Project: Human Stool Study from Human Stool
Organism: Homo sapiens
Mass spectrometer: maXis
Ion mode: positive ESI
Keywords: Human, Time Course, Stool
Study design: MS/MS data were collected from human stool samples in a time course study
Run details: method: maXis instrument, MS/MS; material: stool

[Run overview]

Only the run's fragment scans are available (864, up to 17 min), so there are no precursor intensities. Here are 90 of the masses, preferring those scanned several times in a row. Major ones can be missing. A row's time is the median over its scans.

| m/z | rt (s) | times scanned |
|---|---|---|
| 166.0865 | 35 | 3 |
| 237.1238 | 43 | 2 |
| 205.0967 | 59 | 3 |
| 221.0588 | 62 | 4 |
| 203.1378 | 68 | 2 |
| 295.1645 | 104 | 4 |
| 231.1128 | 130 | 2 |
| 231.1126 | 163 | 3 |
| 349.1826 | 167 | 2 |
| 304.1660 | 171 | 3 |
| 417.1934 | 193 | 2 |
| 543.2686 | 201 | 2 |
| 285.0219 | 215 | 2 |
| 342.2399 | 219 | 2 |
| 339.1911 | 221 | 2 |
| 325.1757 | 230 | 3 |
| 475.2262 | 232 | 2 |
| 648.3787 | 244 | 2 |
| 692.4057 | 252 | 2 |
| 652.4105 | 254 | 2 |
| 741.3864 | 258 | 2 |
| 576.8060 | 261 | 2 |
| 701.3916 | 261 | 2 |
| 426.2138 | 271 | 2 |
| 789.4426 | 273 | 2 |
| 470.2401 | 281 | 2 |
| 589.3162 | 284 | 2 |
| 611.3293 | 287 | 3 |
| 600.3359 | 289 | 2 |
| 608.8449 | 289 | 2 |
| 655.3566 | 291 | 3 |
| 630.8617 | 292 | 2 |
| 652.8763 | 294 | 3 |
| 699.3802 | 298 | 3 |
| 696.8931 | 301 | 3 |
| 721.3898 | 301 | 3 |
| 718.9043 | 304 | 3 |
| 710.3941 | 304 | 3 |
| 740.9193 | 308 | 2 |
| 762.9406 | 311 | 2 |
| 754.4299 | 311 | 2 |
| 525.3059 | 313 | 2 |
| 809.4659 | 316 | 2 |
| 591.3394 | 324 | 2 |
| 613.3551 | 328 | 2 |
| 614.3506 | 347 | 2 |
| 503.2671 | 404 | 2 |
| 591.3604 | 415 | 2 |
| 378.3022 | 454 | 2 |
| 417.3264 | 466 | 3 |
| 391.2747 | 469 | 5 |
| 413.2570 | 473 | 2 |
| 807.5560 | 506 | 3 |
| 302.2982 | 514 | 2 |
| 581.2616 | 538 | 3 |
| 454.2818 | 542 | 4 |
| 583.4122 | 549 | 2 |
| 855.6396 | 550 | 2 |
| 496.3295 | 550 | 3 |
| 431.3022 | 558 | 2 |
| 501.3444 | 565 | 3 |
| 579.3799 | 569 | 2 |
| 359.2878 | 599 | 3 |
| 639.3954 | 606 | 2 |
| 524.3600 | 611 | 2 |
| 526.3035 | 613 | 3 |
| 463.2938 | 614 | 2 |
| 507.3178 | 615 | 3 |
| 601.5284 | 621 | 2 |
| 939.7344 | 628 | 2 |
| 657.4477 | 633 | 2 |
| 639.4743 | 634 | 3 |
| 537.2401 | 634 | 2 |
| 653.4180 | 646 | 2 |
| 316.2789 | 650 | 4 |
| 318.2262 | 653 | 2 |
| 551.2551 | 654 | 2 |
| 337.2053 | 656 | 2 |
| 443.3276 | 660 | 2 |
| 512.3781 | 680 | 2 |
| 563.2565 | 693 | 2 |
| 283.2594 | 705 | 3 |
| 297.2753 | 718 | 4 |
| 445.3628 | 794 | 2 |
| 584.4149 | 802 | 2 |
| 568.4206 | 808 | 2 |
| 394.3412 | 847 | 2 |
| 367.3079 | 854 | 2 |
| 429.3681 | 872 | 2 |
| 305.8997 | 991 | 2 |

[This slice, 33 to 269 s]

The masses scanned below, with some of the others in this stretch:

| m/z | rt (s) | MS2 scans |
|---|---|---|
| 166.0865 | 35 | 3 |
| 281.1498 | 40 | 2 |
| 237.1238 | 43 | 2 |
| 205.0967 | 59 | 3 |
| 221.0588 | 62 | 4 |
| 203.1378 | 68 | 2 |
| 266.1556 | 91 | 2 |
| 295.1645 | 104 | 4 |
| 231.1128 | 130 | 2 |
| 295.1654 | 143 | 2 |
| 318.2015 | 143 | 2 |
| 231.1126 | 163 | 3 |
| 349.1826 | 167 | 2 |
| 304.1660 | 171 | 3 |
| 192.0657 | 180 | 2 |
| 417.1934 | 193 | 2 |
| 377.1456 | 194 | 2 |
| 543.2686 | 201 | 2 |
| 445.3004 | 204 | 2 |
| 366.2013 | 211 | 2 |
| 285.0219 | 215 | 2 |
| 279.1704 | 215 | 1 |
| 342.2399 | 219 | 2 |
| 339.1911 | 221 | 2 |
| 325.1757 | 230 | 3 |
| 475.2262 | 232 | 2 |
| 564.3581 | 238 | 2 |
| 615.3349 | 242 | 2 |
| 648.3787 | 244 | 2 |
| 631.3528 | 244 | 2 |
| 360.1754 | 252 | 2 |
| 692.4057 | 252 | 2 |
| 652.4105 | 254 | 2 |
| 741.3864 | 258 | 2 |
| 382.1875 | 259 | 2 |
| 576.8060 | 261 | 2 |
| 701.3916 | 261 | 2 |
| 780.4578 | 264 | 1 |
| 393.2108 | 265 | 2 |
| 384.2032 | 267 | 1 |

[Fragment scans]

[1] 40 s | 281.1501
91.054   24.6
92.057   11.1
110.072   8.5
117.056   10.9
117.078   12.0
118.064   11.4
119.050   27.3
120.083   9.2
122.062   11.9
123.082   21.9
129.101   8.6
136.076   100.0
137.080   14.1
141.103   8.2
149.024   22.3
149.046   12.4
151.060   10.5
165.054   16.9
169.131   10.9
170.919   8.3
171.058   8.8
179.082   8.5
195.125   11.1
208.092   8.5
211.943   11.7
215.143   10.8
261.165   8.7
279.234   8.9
[M+H]+ of C14H20N2O4; probably Tyrosyl-Valine, CC(C)C(NC(=O)C(N)Cc1ccc(O)cc1)C(=O)O or a near isomer. Confidence 0.70. Class: Carboxylic acids and derivatives. This scan alone may not settle the call.
Assigned peaks: 179.082 = C9H11N2O2+; 165.054 = C9H9O3+; 149.024 = C8H5O3+; 141.103 = C7H13N2O+; 136.076 = C8H10NO+; 129.101 = C6H13N2O+; 123.082 = C8H11O+; 119.050 = C8H7O+; 118.064 = C8H8N+; 117.056 = C5H9O3+; 91.054 = C7H7+
Structure candidates for C14H20N2O4 [M+H]+, most likely first: Tyrosyl-Valine, CC(C)C(NC(=O)C(N)Cc1ccc(O)cc1)C(=O)O, p=0.29; Val-Tyr, CC(C)C(N)C(=O)NC(Cc1ccc(O)cc1)C(=O)O, p=0.06; 2-(5-aminopentanoylamino)-3-(4-hydroxyphenyl)propanoic acid, NCCCCC(=O)NC(Cc1ccc(O)cc1)C(=O)O, p=0.04; something else, p=0.61

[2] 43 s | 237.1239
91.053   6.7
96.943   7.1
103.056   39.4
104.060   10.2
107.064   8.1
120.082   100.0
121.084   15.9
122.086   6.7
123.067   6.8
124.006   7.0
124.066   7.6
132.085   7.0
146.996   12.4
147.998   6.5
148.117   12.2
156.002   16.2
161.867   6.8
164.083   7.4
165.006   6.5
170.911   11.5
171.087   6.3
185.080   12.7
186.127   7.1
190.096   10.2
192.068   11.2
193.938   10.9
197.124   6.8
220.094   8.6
C12H17N2O3+; most likely C12H16N2O3 as [M+H]+. No structure assigned. Confidence 0.78.
Assigned peaks: 220.094 = C12H14NO3+ (loss of NH3); 192.068 = C10H10NO3+ (loss of C2H7N); 120.082 = C8H10N+; 103.056 = C8H7+; 91.053 = C7H7+

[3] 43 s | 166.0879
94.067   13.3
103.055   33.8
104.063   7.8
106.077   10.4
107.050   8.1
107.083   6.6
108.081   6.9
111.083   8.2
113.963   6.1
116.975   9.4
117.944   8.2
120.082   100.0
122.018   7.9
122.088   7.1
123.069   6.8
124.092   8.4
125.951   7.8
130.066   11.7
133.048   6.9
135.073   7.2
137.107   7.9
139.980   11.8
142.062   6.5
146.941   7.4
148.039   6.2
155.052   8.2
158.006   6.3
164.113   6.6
C9H12NO2+; most likely C9H11NO2 as [M+H]+. No structure assigned. Confidence 0.84.
Assigned peaks: 130.066 = C9H8N+ (loss of 2 H2O); 120.082 = C8H10N+ (loss of CH2O2); 108.081 = C7H10N+ (loss of C2H2O2); 107.050 = C7H7O+ (loss of C2H5NO); 103.055 = C8H7+ (loss of CH5NO2); 94.067 = C6H8N+ (loss of C3H4O2)

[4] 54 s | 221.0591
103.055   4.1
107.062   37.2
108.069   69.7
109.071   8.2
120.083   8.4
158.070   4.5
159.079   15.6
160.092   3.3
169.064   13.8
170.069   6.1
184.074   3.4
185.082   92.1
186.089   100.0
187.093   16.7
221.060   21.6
C10H10ClN4+; most likely C10H9ClN4 as [M+H]+. No structure assigned. This scan alone may not settle the call. Confidence 0.91.
Assigned peaks: 221.060 = precursor; 185.082 = C10H9N4+ (loss of HCl); 158.070 = C9H8N3+ (loss of CH2ClN); 120.083 = C8H10N+; 107.062 = C6H7N2+; 103.055 = C8H7+
Structure candidates for C10H9ClN4 [M+H]+, most likely first: 4-N-(6-chloropyridazin-3-yl)benzene-1,4-diamine, Nc1ccc(Nc2ccc(Cl)nn2)cc1, p=0.26; 4-N-(5-chloropyrimidin-2-yl)benzene-1,4-diamine, Nc1ccc(Nc2ncc(Cl)cn2)cc1, p=0.04; Nc1ccc(Nc2nccc(Cl)n2)cc1 (in silico), p=0.03; something else, p=0.67

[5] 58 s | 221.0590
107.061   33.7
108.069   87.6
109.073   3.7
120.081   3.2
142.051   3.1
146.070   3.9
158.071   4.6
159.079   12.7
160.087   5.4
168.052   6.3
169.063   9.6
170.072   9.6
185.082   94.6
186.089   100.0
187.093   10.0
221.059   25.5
C10H10ClN4+; most likely C10H9ClN4 as [M+H]+. No structure assigned. This scan alone may not settle the call. Confidence 0.91.
Assigned peaks: 221.059 = precursor; 185.082 = C10H9N4+ (loss of HCl); 170.072 = C10H8N3+ (loss of H2ClN); 160.087 = C9H10N3+ (loss of CClN); 158.071 = C9H8N3+ (loss of CH2ClN); 107.061 = C6H7N2+
Structure candidates for C10H9ClN4 [M+H]+, most likely first: 4-N-(6-chloropyridazin-3-yl)benzene-1,4-diamine, Nc1ccc(Nc2ccc(Cl)nn2)cc1, p=0.26; 4-N-(5-chloropyrimidin-2-yl)benzene-1,4-diamine, Nc1ccc(Nc2ncc(Cl)cn2)cc1, p=0.04; Nc1ccc(Nc2nccc(Cl)n2)cc1 (in silico), p=0.03; something else, p=0.67

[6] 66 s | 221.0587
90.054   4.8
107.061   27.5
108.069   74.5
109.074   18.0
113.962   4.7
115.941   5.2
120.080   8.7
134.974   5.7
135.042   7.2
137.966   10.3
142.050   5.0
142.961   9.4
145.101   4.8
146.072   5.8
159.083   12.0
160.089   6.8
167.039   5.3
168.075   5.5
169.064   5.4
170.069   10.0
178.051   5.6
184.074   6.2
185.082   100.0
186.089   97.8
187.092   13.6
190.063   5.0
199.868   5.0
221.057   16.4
C10H10ClN4+; most likely C10H9ClN4 as [M+H]+. No structure assigned. This scan alone may not settle the call. Confidence 0.91.
Assigned peaks: 221.057 = precursor; 185.082 = C10H9N4+ (loss of HCl); 170.069 = C10H8N3+ (loss of H2ClN); 167.039 = C8H8ClN2+ (loss of C2H2N2); 146.072 = C8H8N3+ (loss of C2H2ClN); 120.080 = C8H10N+; 107.061 = C6H7N2+
Structure candidates for C10H9ClN4 [M+H]+, most likely first: 4-N-(6-chloropyridazin-3-yl)benzene-1,4-diamine, Nc1ccc(Nc2ccc(Cl)nn2)cc1, p=0.26; 4-N-(5-chloropyrimidin-2-yl)benzene-1,4-diamine, Nc1ccc(Nc2ncc(Cl)cn2)cc1, p=0.04; Nc1ccc(Nc2nccc(Cl)n2)cc1 (in silico), p=0.03; something else, p=0.67

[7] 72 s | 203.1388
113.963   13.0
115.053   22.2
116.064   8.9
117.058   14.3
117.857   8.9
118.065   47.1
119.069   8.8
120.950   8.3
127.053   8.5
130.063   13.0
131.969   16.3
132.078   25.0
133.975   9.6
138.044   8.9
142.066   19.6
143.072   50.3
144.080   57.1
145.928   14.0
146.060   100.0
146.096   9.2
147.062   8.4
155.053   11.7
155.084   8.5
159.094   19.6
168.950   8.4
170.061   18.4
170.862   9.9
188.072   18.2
The ion is C9H19N2O3+. Much of the strong signal is not assigned to this ion.

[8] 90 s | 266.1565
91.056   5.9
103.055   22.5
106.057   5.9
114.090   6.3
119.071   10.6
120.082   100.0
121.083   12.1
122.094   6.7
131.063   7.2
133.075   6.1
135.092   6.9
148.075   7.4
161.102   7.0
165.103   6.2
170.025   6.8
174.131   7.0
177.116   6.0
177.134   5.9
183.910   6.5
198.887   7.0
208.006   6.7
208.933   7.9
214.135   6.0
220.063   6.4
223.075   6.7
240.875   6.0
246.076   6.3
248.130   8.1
Tentative formulas, best first: C18H20NO+, score 0.28; C15H24NOS+, score 0.15.

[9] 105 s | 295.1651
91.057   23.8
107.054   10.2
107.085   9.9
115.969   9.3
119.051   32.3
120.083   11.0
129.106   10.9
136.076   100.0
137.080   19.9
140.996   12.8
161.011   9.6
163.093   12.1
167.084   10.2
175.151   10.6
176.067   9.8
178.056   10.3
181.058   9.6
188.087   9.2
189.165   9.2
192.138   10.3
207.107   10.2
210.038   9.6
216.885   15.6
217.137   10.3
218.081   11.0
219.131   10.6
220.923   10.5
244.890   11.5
Tentative composition C15H23N2O4+.

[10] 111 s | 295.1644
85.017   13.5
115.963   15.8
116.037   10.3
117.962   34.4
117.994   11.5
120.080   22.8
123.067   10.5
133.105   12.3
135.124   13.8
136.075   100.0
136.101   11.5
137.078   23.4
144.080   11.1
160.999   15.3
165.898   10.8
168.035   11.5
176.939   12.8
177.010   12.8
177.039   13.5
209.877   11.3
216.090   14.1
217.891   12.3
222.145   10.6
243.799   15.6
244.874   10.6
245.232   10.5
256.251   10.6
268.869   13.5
Tentative composition C15H23N2O4+. This scan alone may not settle the call. Much of the strong signal is not assigned to this ion.

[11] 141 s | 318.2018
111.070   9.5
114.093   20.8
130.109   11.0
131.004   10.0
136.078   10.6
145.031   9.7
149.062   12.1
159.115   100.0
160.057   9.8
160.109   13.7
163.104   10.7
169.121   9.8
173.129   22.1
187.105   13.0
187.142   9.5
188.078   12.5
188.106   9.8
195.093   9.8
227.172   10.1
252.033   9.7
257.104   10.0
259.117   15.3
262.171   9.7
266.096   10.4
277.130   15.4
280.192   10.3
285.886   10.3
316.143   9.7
Tentative composition C14H28N3O5+. This scan alone may not settle the call. Confidence 0.85.
Assigned peaks: 188.106 = C12H14NO+; 187.142 = C9H19N2O2+; 173.129 = C8H17N2O2+; 169.121 = C10H17O2+; 159.115 = C7H15N2O2+; 149.062 = C9H9O2+; 114.093 = C6H12NO+
Structure candidates for C14H27N3O5 [M+H]+, most likely first: Ser-Val-Leu, CC(C)CC(NC(=O)C(NC(=O)C(N)CO)C(C)C)C(=O)O, p=0.05; Val-Ser-Ile, CCC(C)C(NC(=O)C(CO)NC(=O)C(N)C(C)C)C(=O)O, p=0.05; Ser-Val-Ile, CCC(C)C(NC(=O)C(NC(=O)C(N)CO)C(C)C)C(=O)O, p=0.04; something else, p=0.86

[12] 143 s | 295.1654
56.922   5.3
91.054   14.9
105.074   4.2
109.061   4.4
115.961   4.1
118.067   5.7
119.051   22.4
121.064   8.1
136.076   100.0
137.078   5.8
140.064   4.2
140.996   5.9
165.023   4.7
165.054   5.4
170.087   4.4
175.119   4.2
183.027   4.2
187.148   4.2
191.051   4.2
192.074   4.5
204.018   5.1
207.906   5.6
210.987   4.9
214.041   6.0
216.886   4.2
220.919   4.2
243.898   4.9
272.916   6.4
C15H23N2O4+; most likely C15H22N2O4 as [M+H]+. No structure assigned. Confidence 0.85. Class: Carboxylic acids and derivatives.
Assigned peaks: 187.148 = C14H19+; 165.054 = C9H9O3+; 136.076 = C8H10NO+; 121.064 = C8H9O+; 119.051 = C8H7O+; 109.061 = C2H9N2O3+; 91.054 = C7H7+

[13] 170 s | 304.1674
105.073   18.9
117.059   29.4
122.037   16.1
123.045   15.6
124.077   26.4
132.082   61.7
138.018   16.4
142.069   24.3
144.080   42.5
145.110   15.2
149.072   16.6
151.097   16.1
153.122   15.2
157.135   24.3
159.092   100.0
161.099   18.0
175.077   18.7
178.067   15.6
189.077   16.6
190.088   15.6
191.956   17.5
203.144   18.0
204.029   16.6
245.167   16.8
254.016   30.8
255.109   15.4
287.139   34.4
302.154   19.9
Tentative composition C16H22N3O3+. This scan alone may not settle the call. Confidence 0.85.
Assigned peaks: 287.139 = C16H19N2O3+ (loss of NH3); 245.167 = C15H21N2O+ (loss of CHNO2); 203.144 = C14H19O+; 190.088 = C11H12NO2+; 178.067 = C13H8N+; 175.077 = C11H11O2+; 159.092 = C10H11N2+; 157.135 = C8H17N2O+; 149.072 = C8H9N2O+; 144.080 = C10H10N+; 138.018 = C6H4NO3+; 132.082 = C9H10N+; 124.077 = C7H10NO+; 123.045 = C7H7O2+
Structure candidates for C16H21N3O3 [M+H]+, most likely first: tryptophylvaline, CC(C)C(NC(=O)C(N)Cc1c[nH]c2ccccc12)C(=O)O, p=0.06; NC(Cc1c[nH]c2ccccc12)C(=O)N1CCCC1C(O)O, p=0.04; Val-trp, CC(C)C(N)C(=O)NC(Cc1c[nH]c2ccccc12)C(=O)O, p=0.03; something else, p=0.87

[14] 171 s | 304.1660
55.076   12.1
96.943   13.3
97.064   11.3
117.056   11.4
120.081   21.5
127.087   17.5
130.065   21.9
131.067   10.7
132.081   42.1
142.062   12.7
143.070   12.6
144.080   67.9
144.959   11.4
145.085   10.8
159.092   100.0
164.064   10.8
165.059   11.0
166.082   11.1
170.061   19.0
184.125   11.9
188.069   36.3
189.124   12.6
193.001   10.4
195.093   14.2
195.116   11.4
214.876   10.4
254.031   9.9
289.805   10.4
Tentative composition C16H22N3O3+. Confidence 0.58.
Assigned peaks: 195.116 = C15H15+; 195.093 = C13H11N2+; 189.124 = C8H17N2O3+; 188.069 = C11H10NO2+; 170.061 = C11H8NO+; 159.092 = C10H11N2+; 144.080 = C10H10N+; 143.070 = C7H11O3+; 142.062 = C5H8N3O2+; 132.081 = C9H10N+; 130.065 = C9H8N+; 127.087 = C6H11N2O+; 120.081 = C8H10N+; 117.056 = C5H9O3+; 97.064 = C6H9O+

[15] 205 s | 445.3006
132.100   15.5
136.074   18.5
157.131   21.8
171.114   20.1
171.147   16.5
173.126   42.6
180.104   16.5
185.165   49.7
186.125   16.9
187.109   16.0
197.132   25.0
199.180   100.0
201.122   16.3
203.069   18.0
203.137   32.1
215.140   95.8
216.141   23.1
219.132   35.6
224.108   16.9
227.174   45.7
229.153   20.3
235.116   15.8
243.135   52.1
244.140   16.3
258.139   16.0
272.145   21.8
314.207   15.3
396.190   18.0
C21H41N4O6+; most likely C21H40N4O6 as [M+H]+. No structure assigned. This scan alone may not settle the call. Confidence 0.92.
Assigned peaks: 314.207 = C15H28N3O4+; 243.135 = C11H19N2O4+; 235.116 = C10H19O6+; 229.153 = C11H21N2O3+; 227.174 = C12H23N2O2+; 224.108 = C15H14NO+; 219.132 = C9H19N2O4+; 215.140 = C10H19N2O3+; 203.137 = C9H19N2O3+; 201.122 = C9H17N2O3+; 199.180 = C11H23N2O+; 197.132 = C15H17+; 187.109 = C8H15N2O3+; 185.165 = C10H21N2O+; 171.147 = C9H19N2O+; 171.114 = C8H15N2O2+

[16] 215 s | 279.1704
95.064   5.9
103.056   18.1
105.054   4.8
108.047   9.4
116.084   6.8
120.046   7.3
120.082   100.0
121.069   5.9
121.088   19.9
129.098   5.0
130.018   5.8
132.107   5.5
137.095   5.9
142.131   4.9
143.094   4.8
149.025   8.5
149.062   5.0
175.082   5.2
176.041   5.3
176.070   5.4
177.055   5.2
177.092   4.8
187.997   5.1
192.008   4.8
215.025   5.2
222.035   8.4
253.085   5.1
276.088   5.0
C15H23N2O3+; most likely C15H22N2O3 as [M+H]+. No structure assigned. Confidence 0.90. Class: Carboxylic acids and derivatives.
Assigned peaks: 177.092 = C11H13O2+; 177.055 = C10H9O3+; 176.070 = C10H10NO2+; 149.025 = C8H5O3+; 137.095 = C9H13O+; 120.082 = C8H10N+; 120.046 = C7H6NO+; 105.054 = C4H9O3+; 103.056 = C8H7+

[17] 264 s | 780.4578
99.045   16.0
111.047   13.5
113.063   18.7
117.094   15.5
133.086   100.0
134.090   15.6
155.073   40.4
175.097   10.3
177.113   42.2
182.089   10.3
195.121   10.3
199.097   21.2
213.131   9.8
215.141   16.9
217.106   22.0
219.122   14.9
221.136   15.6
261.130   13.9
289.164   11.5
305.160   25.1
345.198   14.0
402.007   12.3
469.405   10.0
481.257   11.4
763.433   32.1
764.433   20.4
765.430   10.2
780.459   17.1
Mass differences fit NH3 to 763.433.

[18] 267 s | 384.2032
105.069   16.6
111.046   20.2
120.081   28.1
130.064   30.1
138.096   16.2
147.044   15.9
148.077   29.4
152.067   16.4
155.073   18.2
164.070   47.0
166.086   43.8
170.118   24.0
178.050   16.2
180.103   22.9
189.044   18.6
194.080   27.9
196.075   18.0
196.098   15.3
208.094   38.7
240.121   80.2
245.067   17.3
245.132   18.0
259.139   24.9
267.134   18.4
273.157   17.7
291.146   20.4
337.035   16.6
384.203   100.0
Tentative formulas, best first: C19H30NO7+, score 0.24. Fragments with one fitting formula: 111.046 C6H7O2+.

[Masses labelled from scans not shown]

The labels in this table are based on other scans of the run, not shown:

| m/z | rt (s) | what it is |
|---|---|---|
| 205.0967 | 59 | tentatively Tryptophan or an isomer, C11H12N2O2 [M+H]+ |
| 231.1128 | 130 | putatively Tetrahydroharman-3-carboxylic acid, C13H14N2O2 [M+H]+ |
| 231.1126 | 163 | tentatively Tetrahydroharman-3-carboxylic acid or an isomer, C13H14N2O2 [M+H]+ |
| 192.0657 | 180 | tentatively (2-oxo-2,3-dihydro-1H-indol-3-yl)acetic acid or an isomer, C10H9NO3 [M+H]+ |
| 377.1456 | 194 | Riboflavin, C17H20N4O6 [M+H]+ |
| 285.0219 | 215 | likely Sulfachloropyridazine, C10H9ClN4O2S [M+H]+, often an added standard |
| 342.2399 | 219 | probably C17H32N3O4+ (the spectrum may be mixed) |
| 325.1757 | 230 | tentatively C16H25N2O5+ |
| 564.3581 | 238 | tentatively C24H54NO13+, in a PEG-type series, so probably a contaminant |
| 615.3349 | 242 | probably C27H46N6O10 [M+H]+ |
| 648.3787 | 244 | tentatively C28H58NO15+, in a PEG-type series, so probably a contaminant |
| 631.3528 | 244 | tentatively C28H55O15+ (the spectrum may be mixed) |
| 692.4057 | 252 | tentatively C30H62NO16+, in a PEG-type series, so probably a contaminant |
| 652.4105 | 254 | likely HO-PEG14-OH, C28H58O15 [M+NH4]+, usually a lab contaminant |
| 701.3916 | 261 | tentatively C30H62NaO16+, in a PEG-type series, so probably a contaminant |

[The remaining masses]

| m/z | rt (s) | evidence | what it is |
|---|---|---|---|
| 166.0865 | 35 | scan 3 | probably C9H11NO2 [M+H]+ |
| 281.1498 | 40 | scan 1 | likely Tyrosyl-Valine or an isomer, C14H20N2O4 [M+H]+ |
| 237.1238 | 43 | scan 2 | probably C12H16N2O3 [M+H]+ |
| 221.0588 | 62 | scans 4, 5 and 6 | probably C10H9ClN4 [M+H]+ |
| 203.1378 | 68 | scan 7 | probably C9H19N2O3+ (the spectrum may be mixed) |
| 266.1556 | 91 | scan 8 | unknown |
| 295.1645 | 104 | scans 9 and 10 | tentatively C15H23N2O4+ |
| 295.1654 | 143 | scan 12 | probably C15H22N2O4 [M+H]+ |
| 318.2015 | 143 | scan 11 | tentatively C14H28N3O5+ |
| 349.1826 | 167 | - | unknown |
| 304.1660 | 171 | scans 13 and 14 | tentatively C16H22N3O3+ |
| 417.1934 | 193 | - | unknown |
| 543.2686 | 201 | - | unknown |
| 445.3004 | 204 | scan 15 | probably C21H40N4O6 [M+H]+ |
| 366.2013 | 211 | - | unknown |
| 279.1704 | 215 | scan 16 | probably C15H22N2O3 [M+H]+ |
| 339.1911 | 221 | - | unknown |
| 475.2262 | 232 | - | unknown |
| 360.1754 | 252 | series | probably an ethoxylated polymer, in a series 44.026 Da apart in neutral mass |
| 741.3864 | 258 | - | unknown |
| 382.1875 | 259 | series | probably an ethoxylated polymer, in a series 44.026 Da apart in neutral mass |
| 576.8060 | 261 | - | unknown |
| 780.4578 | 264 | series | probably an ethoxylated polymer, in a series 44.026 Da apart in neutral mass |
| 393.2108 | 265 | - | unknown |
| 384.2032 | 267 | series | probably an ethoxylated polymer, in a series 44.026 Da apart in neutral mass |